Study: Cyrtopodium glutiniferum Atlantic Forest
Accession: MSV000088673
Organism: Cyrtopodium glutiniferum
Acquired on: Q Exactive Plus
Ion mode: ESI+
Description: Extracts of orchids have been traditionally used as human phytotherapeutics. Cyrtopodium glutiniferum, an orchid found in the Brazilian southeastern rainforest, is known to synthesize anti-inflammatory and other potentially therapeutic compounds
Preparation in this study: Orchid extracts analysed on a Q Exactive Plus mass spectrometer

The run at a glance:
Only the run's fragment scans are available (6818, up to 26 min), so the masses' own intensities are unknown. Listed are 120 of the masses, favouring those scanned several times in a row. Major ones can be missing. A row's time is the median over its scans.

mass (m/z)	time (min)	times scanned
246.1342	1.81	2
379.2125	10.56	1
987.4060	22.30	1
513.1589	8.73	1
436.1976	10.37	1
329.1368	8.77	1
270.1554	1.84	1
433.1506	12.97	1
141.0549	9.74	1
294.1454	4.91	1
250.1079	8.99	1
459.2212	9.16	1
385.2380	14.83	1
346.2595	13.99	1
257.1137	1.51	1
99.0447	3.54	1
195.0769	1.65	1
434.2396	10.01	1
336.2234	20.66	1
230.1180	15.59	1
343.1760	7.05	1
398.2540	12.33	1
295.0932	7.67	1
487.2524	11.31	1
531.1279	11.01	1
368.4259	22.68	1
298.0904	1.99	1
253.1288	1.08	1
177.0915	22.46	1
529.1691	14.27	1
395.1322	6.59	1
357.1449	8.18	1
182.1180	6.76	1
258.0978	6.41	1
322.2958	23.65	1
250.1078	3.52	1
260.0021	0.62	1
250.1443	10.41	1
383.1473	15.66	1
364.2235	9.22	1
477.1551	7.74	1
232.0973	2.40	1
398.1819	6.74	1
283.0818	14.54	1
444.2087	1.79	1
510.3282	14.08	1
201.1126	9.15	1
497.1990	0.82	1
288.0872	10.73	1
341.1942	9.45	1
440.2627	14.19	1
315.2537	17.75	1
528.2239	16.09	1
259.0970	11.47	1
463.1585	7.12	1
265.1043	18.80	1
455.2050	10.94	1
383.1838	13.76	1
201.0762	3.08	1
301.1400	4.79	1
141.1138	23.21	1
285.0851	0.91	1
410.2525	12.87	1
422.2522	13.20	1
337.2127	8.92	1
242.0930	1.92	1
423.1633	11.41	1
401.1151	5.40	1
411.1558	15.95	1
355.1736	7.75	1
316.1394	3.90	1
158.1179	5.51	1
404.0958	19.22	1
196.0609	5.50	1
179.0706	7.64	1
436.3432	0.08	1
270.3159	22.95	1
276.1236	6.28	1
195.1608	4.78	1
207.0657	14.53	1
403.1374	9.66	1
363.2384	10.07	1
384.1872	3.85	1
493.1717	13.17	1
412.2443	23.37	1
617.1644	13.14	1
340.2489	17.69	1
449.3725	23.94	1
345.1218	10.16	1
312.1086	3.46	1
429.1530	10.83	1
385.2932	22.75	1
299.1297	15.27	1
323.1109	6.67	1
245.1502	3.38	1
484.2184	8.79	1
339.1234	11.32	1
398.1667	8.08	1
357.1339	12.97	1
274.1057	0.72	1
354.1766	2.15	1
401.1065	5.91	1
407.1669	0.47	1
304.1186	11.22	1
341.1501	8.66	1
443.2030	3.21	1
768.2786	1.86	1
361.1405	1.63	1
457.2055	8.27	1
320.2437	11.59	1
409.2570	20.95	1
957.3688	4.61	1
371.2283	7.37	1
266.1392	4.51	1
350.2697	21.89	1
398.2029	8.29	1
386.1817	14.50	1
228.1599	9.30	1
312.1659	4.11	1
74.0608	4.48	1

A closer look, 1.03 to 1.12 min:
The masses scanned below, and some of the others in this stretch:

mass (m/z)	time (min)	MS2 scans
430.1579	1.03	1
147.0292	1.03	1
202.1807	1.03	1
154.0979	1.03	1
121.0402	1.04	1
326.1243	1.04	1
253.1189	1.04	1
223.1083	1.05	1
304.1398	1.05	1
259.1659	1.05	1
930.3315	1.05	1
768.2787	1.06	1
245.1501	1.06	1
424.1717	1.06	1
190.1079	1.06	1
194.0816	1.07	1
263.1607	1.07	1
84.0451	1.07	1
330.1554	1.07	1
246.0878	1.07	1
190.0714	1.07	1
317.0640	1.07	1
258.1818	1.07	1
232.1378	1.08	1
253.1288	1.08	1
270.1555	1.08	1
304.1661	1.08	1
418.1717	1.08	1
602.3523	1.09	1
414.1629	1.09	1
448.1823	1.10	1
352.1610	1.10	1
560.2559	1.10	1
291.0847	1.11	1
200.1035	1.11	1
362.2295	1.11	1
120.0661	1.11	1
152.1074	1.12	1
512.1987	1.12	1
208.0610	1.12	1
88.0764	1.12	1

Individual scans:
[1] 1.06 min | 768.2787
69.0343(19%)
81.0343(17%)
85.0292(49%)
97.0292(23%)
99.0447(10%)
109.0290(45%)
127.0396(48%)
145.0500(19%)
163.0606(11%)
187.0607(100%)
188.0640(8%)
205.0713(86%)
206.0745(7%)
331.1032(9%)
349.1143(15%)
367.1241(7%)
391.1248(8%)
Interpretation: [M+NH4]+ of C28H46O23; a weak lead is CC(=O)OCC1OC(O)C(O)C(OC2OC(CO)C(O)C(OC3OC(CO)C(O)C(OC(C)=O)C3OC3OC(CO)C(O)C(O)C3O)C2O)C1O or something close to it. Estimated probability 0.51. Likely class: Organooxygen compounds.
Peak formulas, by exact mass: 69.0343 C4H5O+ | 81.0343 C5H5O+ | 85.0292 C4H5O2+ | 97.0292 C5H5O2+ | 99.0447 C5H7O2+ | 109.0290 C6H5O2+ | 127.0396 C6H7O3+ | 145.0500 C6H9O4+ | 163.0606 C6H11O5+ | 187.0607 C8H11O5+ | 205.0713 C8H13O6+ | 331.1032 C14H19O9+ | 349.1143 C14H21O10+ | 391.1248 C16H23O11+

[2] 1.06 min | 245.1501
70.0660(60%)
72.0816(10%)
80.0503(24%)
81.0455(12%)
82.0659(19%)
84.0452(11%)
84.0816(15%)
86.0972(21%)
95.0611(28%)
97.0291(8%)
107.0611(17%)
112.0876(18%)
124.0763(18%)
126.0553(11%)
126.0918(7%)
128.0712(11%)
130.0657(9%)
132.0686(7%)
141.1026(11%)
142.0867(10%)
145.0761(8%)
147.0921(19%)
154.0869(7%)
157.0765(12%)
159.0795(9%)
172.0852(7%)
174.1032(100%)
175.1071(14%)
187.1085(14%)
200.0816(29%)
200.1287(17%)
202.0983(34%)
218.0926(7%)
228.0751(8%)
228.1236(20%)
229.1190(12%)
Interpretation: Ion formula probably C11H21N2O4+. Estimated probability 0.60.
Peak formulas, by exact mass: 70.0660 C4H8N+ | 72.0816 C4H10N+ | 80.0503 C5H6N+ | 81.0455 C4H5N2+ | 82.0659 C5H8N+ | 84.0452 C4H6NO+ | 84.0816 C5H10N+ | 86.0972 C5H12N+ | 95.0611 C5H7N2+ | 97.0291 C5H5O2+ | 107.0611 C6H7N2+ | 124.0763 C7H10NO+ | 126.0553 C6H8NO2+ | 126.0918 C7H12NO+ | 128.0712 C6H10NO2+ | 130.0657 C9H8N+ | 141.1026 C7H13N2O+ | 142.0867 C7H12NO2+ | 145.0761 C9H9N2+ | 147.0921 C9H11N2+ | 154.0869 C8H12NO2+ | 157.0765 C10H9N2+ | 187.1085 C8H15N2O3+ | 200.1287 C10H18NO3+ | 228.1236 C11H18NO4+ | 229.1190 C10H17N2O4+

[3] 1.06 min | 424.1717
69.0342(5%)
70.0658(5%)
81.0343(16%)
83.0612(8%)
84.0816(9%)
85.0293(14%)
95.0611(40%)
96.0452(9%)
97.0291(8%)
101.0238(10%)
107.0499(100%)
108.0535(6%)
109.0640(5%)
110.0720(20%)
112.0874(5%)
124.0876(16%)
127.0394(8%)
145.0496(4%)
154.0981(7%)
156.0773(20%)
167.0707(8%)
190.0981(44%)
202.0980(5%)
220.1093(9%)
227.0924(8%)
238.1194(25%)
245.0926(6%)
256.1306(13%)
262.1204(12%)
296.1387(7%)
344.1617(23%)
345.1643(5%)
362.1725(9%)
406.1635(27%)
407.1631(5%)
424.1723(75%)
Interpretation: Losses from the precursor: H2O to 406.1635, C6H10O5 to 262.1204. Candidate ion formulas, none certain: C19H26N3O8+ 0.50. The first would be C19H25N3O8 as [M+H]+. If C19H26N3O8+: fragments: 406.1635 C19H24N3O7+, 362.1725 C18H24N3O5+, 344.1617 C18H22N3O4+, 262.1204 C13H16N3O3+, 256.1306 C11H18N3O4+, 245.0926 C13H13N2O3+, 238.1194 C11H16N3O3+, 227.0924 C11H15O5+, 220.1093 C11H14N3O2+, 202.0980 C11H12N3O+, 190.0981 C10H12N3O+, 167.0707 C9H11O3+, 156.0773 C6H10N3O2+, 154.0981 C7H12N3O+, 145.0496 C6H9O4+, 127.0394 C6H7O3+, 124.0876 C6H10N3+, 112.0874 C5H10N3+, 110.0720 C5H8N3+, 107.0499 C7H7O+, 101.0238 C4H5O3+, 97.0291 C5H5O2+, 96.0452 C5H6NO+, 95.0611 C5H7N2+, 85.0293 C4H5O2+, 84.0816 C5H10N+, 83.0612 C4H7N2+, 81.0343 C5H5O+, 70.0658 C4H8N+, 69.0342 C4H5O+.

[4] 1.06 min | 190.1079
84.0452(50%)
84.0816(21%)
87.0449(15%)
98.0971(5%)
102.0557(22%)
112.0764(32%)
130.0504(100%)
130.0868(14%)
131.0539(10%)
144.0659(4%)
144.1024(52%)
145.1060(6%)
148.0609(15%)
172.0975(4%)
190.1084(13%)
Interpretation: Ion formula C8H16NO4+; adduct and structure open. Estimated probability 1.00. Likely class: Carboxylic acids and derivatives.
Peak formulas, by exact mass: 84.0452 C4H6NO+ | 84.0816 C5H10N+ | 87.0449 C4H7O2+ | 98.0971 C6H12N+ | 102.0557 C4H8NO2+ | 112.0764 C6H10NO+ | 130.0504 C5H8NO3+ | 130.0868 C6H12NO2+ | 144.0659 C6H10NO3+ | 144.1024 C7H14NO2+ | 148.0609 C5H10NO4+ | 172.0975 C8H14NO3+ | 190.1084 precursor

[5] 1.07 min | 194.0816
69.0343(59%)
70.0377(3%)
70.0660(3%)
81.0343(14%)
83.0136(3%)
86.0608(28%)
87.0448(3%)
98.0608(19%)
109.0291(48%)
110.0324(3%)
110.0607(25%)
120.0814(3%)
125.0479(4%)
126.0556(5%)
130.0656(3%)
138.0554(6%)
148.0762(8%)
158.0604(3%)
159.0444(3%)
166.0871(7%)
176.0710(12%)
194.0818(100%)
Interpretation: Ion formula C10H12NO3+; adduct and structure open. Possibly formed in the source. Estimated probability 1.00.
Peak formulas, by exact mass: 69.0343 C4H5O+ | 70.0660 C4H8N+ | 81.0343 C5H5O+ | 83.0136 C4H3O2+ | 86.0608 C4H8NO+ | 87.0448 C4H7O2+ | 98.0608 C5H8NO+ | 109.0291 C6H5O2+ | 110.0607 C6H8NO+ | 120.0814 C8H10N+ | 126.0556 C6H8NO2+ | 130.0656 C9H8N+ | 138.0554 C7H8NO2+ | 148.0762 C9H10NO+ | 158.0604 C10H8NO+ | 159.0444 C10H7O2+ | 166.0871 C9H12NO2+ | 176.0710 C10H10NO2+ | 194.0818 precursor

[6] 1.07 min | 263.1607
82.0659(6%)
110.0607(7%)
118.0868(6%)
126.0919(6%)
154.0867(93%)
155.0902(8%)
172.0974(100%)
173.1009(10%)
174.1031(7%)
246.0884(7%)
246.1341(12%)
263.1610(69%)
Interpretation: Likely formula C11H22N2O5 ([M+H]+, ion C11H23N2O5+). Estimated probability 0.86.
Peak formulas, by exact mass: 82.0659 C5H8N+ | 110.0607 C6H8NO+ | 118.0868 C5H12NO2+ | 126.0919 C7H12NO+ | 154.0867 C8H12NO2+ | 172.0974 C8H14NO3+ | 246.1341 C11H20NO5+ | 263.1610 precursor

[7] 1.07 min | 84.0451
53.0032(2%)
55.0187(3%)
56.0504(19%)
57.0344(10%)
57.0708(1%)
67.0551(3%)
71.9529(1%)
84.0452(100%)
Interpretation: Losses from the precursor: HCN to 57.0344, CO to 56.0504, CH5N to 53.0032.

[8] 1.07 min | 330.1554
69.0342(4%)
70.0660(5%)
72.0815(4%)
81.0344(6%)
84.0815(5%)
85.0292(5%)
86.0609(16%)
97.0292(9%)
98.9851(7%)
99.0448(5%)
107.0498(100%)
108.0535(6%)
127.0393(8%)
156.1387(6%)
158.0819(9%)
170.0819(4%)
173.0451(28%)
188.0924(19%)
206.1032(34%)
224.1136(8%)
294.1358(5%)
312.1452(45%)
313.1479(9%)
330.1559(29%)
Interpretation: Ion formula C15H24NO7+; adduct and structure open. Estimated probability 0.99.
Peak formulas, by exact mass: 69.0342 C4H5O+ | 70.0660 C4H8N+ | 72.0815 C4H10N+ | 81.0344 C5H5O+ | 84.0815 C5H10N+ | 85.0292 C4H5O2+ | 86.0609 C4H8NO+ | 97.0292 C5H5O2+ | 99.0448 C5H7O2+ | 107.0498 C7H7O+ | 127.0393 C6H7O3+ | 156.1387 C9H18NO+ | 158.0819 C7H12NO3+ | 170.0819 C8H12NO3+ | 173.0451 C7H9O5+ | 188.0924 C8H14NO4+ | 206.1032 C8H16NO5+ | 224.1136 C8H18NO6+ | 294.1358 C15H20NO5+ | 312.1452 C15H22NO6+ | 330.1559 precursor

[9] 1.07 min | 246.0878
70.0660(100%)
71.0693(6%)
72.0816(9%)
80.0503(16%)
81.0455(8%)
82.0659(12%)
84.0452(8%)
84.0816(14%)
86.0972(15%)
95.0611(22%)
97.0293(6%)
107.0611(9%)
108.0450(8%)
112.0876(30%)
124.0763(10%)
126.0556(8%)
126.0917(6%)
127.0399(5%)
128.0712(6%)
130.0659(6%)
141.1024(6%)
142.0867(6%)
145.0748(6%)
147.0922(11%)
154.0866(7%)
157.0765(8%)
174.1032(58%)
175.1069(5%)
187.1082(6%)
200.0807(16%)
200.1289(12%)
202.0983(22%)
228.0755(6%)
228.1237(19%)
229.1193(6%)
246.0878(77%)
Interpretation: Ion formula probably C12H12N3O3+. Estimated probability 0.88.
Peak formulas, by exact mass: 70.0660 C4H8N+ | 80.0503 C5H6N+ | 81.0455 C4H5N2+ | 82.0659 C5H8N+ | 84.0452 C4H6NO+ | 95.0611 C5H7N2+ | 97.0293 C5H5O2+ | 107.0611 C6H7N2+ | 108.0450 C6H6NO+ | 126.0556 C6H8NO2+ | 127.0399 C6H7O3+ | 130.0659 C9H8N+ | 147.0922 C9H11N2+ | 157.0765 C10H9N2+ | 174.1032 C10H12N3+ | 202.0983 C11H12N3O+ | 246.0878 precursor

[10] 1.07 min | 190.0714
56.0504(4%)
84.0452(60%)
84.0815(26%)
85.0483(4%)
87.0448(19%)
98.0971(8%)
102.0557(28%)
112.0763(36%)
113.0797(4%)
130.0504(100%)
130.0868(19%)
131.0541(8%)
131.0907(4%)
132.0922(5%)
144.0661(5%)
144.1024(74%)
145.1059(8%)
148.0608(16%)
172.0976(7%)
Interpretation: Tentatively N-acetyl-dl-glutamic acid, CC(=O)NC(CCC(=O)O)C(=O)O (C7H11NO5, [M+H]+). Estimated probability 0.55. Likely class: Carboxylic acids and derivatives.
Candidates for C7H11NO5 [M+H]+, with the chance of each: N-acetyl-dl-glutamic acid, CC(=O)NC(CCC(=O)O)C(=O)O 0.55 | none of these 0.45
Peak formulas, by exact mass: 56.0504 C3H6N+ | 84.0452 C4H6NO+ | 84.0815 C5H10N+ | 87.0448 C4H7O2+ | 102.0557 C4H8NO2+ | 112.0763 C6H10NO+ | 130.0504 C5H8NO3+ | 144.0661 C6H10NO3+ | 148.0608 C5H10NO4+

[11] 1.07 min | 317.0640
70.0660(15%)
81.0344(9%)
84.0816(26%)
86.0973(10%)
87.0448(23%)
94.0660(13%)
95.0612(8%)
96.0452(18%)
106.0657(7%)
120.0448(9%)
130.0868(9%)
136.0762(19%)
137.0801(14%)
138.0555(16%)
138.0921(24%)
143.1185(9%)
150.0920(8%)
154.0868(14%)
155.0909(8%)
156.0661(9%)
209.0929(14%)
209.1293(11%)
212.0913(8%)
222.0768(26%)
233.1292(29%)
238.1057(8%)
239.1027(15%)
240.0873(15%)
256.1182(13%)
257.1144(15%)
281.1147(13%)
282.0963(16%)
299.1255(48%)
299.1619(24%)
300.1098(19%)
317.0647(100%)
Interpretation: Small ions: 156.0661 C7H10NO3+, 154.0868 C8H12NO2+, 138.0921 C8H12NO+, 138.0555 C7H8NO2+, 136.0762 C8H10NO+, 130.0868 C6H12NO2+, 120.0448 C7H6NO+, 106.0657 C7H8N+, 96.0452 C5H6NO+, 95.0612 C5H7N2+, 94.0660 C6H8N+, 87.0448 C4H7O2+, 86.0973 C5H12N+, 84.0816 C5H10N+, 81.0344 C5H5O+.

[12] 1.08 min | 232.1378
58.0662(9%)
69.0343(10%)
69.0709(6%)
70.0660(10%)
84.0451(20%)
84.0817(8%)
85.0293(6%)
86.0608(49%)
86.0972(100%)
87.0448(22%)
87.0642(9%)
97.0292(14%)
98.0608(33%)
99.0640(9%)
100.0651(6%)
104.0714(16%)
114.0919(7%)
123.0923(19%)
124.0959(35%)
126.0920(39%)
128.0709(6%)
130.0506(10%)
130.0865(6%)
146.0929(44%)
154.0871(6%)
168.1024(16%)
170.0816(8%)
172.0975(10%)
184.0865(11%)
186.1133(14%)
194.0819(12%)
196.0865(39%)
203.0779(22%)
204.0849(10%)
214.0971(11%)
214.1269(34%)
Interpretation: Ion formula probably C10H19N2O4+. What was isolated is the M+1 isotope of that ion. Estimated probability 0.81.

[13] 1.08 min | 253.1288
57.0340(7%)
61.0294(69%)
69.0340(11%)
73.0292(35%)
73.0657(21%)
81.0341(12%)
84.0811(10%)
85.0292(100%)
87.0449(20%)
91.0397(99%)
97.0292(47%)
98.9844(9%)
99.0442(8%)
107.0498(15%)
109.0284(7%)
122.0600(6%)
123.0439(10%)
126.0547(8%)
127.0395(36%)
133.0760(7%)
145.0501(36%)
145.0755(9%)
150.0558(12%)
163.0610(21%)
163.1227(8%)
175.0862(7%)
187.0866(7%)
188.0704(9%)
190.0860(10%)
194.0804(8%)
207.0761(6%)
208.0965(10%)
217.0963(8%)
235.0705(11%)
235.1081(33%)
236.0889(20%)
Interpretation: Losses from the precursor: C6H12O6 to 73.0657. Small ions: 163.0610 C6H11O5+, 91.0397 C3H7O3+, 87.0449 C4H7O2+, 84.0811 C5H10N+, 73.0292 C3H5O2+, 57.0340 C3H5O+.

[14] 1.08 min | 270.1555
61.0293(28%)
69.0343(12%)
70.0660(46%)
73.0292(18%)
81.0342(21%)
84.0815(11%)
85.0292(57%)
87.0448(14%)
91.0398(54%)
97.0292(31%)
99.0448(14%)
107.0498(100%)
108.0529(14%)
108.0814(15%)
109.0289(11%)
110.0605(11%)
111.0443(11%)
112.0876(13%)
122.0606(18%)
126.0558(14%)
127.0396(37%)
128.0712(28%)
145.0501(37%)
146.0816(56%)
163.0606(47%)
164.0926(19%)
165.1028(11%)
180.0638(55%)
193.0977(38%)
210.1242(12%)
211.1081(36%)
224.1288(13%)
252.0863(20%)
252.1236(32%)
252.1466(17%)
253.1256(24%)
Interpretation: Ion formula probably C10H24NO7+. Estimated probability 0.59.
Peak formulas, by exact mass: 61.0293 C2H5O2+ | 69.0343 C4H5O+ | 73.0292 C3H5O2+ | 81.0342 C5H5O+ | 85.0292 C4H5O2+ | 87.0448 C4H7O2+ | 91.0398 C3H7O3+ | 97.0292 C5H5O2+ | 99.0448 C5H7O2+ | 107.0498 C7H7O+ | 109.0289 C6H5O2+ | 111.0443 C6H7O2+ | 127.0396 C6H7O3+ | 145.0501 C6H9O4+ | 164.0926 C6H14NO4+

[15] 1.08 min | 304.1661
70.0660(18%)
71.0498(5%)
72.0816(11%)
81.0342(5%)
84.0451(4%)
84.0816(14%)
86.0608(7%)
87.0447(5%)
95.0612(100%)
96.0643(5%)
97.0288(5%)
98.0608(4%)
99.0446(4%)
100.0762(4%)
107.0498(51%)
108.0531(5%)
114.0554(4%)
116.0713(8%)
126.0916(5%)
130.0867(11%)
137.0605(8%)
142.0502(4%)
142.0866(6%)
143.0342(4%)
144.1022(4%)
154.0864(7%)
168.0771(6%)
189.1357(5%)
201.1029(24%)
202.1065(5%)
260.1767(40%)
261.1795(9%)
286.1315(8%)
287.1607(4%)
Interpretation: Ion formula probably C16H22N3O3+. This spectrum alone may not be enough to confirm it. Estimated probability 0.62.
Candidates for C16H21N3O3 [M+H]+, with the chance of each: tryptophylvaline, CC(C)C(NC(=O)C(N)Cc1c[nH]c2ccccc12)C(=O)O 0.39 | none of these 0.61
Peak formulas, by exact mass: 70.0660 C4H8N+ | 71.0498 C4H7O+ | 72.0816 C4H10N+ | 81.0342 C5H5O+ | 84.0451 C4H6NO+ | 84.0816 C5H10N+ | 86.0608 C4H8NO+ | 87.0447 C4H7O2+ | 95.0612 C5H7N2+ | 97.0288 C5H5O2+ | 98.0608 C5H8NO+ | 99.0446 C5H7O2+ | 100.0762 C5H10NO+ | 107.0498 C7H7O+ | 114.0554 C5H8NO2+ | 116.0713 C5H10NO2+ | 126.0916 C7H12NO+ | 130.0867 C6H12NO2+ | 137.0605 C8H9O2+ | 142.0502 C6H8NO3+ | 142.0866 C7H12NO2+ | 144.1022 C7H14NO2+ | 154.0864 C8H12NO2+ | 168.0771 C7H10N3O2+ | 201.1029 C12H13N2O+ | 260.1767 C15H22N3O+

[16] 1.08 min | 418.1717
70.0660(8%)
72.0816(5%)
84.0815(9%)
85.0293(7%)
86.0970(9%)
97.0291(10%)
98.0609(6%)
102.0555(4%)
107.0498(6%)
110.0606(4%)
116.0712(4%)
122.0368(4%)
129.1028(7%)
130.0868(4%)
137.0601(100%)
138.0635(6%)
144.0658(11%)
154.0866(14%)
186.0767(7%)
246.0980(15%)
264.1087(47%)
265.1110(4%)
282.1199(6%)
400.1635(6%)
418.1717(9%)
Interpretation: Ion formula C18H28NO10+; adduct and structure open. Estimated probability 0.94.
Peak formulas, by exact mass: 70.0660 C4H8N+ | 72.0816 C4H10N+ | 84.0815 C5H10N+ | 85.0293 C4H5O2+ | 86.0970 C5H12N+ | 97.0291 C5H5O2+ | 98.0609 C5H8NO+ | 102.0555 C4H8NO2+ | 107.0498 C7H7O+ | 110.0606 C6H8NO+ | 116.0712 C5H10NO2+ | 130.0868 C6H12NO2+ | 137.0601 C8H9O2+ | 144.0658 C6H10NO3+ | 154.0866 C8H12NO2+ | 186.0767 C8H12NO4+ | 246.0980 C10H16NO6+ | 264.1087 C10H18NO7+ | 282.1199 C10H20NO8+ | 400.1635 C18H26NO9+ | 418.1717 precursor

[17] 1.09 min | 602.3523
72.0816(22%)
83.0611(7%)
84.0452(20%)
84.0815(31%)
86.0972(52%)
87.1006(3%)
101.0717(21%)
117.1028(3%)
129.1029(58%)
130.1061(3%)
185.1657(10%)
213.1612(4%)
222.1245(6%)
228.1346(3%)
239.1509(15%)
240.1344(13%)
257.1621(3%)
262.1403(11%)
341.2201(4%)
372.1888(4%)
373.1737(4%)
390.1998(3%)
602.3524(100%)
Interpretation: Likely formula C26H47N7O9 ([M+H]+, ion C26H48N7O9+). Estimated probability 1.00. Likely class: Carboxylic acids and derivatives.
Candidates for C26H47N7O9 [M+H]+, with the chance of each: CCC(C)C(N)C(=O)NC(C(=O)NC(CCC(N)=O)C(=O)NC(CCCCN)C(=O)NC(CC(=O)O)C(=O)O)C(C)C (in silico) 0.12 | none of these 0.88
Peak formulas, by exact mass: 72.0816 C4H10N+ | 83.0611 C4H7N2+ | 84.0452 C4H6NO+ | 84.0815 C5H10N+ | 86.0972 C5H12N+ | 101.0717 C4H9N2O+ | 117.1028 C5H13N2O+ | 129.1029 C6H13N2O+ | 185.1657 C10H21N2O+ | 213.1612 C11H21N2O2+ | 222.1245 C11H16N3O2+ | 228.1346 C10H18N3O3+ | 240.1344 C9H16N6O2+• | 257.1621 C11H21N4O3+ | 262.1403 C10H20N3O5+ | 341.2201 C16H29N4O4+ | 372.1888 C15H26N5O6+ | 373.1737 C15H25N4O7+ | 390.1998 C15H28N5O7+ | 602.3524 precursor

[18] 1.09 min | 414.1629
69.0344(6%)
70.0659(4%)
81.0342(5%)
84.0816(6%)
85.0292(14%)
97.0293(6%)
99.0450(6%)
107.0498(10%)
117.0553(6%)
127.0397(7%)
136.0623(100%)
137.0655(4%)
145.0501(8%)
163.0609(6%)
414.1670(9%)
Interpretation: Likely formula C16H23N5O8 ([M+H]+, ion C16H24N5O8+). Estimated probability 0.76.
Peak formulas, by exact mass: 69.0344 C4H5O+ | 70.0659 C4H8N+ | 81.0342 C5H5O+ | 84.0816 C5H10N+ | 85.0292 C4H5O2+ | 97.0293 C5H5O2+ | 99.0450 C5H7O2+ | 107.0498 C7H7O+ | 117.0553 C5H9O3+ | 127.0397 C6H7O3+ | 136.0623 C5H6N5+ | 145.0501 C6H9O4+ | 163.0609 C6H11O5+ | 414.1670 precursor

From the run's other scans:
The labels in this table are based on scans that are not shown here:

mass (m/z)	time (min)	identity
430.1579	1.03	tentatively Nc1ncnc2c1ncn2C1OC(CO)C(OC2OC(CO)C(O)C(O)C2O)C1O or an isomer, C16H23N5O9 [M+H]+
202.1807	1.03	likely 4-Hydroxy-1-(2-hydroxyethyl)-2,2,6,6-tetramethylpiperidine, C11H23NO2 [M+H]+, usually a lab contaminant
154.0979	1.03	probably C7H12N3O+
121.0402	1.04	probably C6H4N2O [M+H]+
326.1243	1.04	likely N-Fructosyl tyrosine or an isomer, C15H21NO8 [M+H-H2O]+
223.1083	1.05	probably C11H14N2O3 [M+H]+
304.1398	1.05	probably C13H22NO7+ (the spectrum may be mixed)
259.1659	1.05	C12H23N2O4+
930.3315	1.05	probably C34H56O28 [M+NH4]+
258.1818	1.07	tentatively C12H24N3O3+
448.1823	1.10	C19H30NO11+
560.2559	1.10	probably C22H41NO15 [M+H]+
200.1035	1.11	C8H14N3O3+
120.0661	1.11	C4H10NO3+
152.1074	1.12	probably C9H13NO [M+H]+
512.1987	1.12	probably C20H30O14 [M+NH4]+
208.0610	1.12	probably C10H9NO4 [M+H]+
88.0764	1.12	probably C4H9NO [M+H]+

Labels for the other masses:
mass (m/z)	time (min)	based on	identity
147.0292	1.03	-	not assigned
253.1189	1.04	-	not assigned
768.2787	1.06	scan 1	tentatively CC(=O)OCC1OC(O)C(O)C(OC2OC(CO)C(O)C(OC3OC(CO)C(O)C(OC(C)=O)C3OC3OC(CO)C(O)C(O)C3O)C2O)C1O or an isomer, C28H46O23 [M+NH4]+
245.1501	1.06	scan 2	tentatively C11H21N2O4+
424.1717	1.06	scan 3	not assigned
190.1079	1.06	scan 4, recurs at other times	C8H16NO4+ (perhaps background, or a peak's tail)
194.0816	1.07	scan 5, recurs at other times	C10H12NO3+ (perhaps background, or a peak's tail)
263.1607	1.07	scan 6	probably C11H22N2O5 [M+H]+
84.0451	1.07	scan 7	not assigned
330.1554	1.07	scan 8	C15H24NO7+
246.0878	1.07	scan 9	tentatively C12H12N3O3+
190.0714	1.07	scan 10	tentatively N-acetyl-dl-glutamic acid, C7H11NO5 [M+H]+
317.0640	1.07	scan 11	not assigned
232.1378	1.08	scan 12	perhaps an isotope peak of C10H19N2O4+
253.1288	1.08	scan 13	not assigned
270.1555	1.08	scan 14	tentatively C10H24NO7+
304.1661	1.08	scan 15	tentatively C16H22N3O3+
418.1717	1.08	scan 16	C18H28NO10+
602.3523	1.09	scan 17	probably C26H47N7O9 [M+H]+
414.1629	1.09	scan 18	probably C16H23N5O8 [M+H]+
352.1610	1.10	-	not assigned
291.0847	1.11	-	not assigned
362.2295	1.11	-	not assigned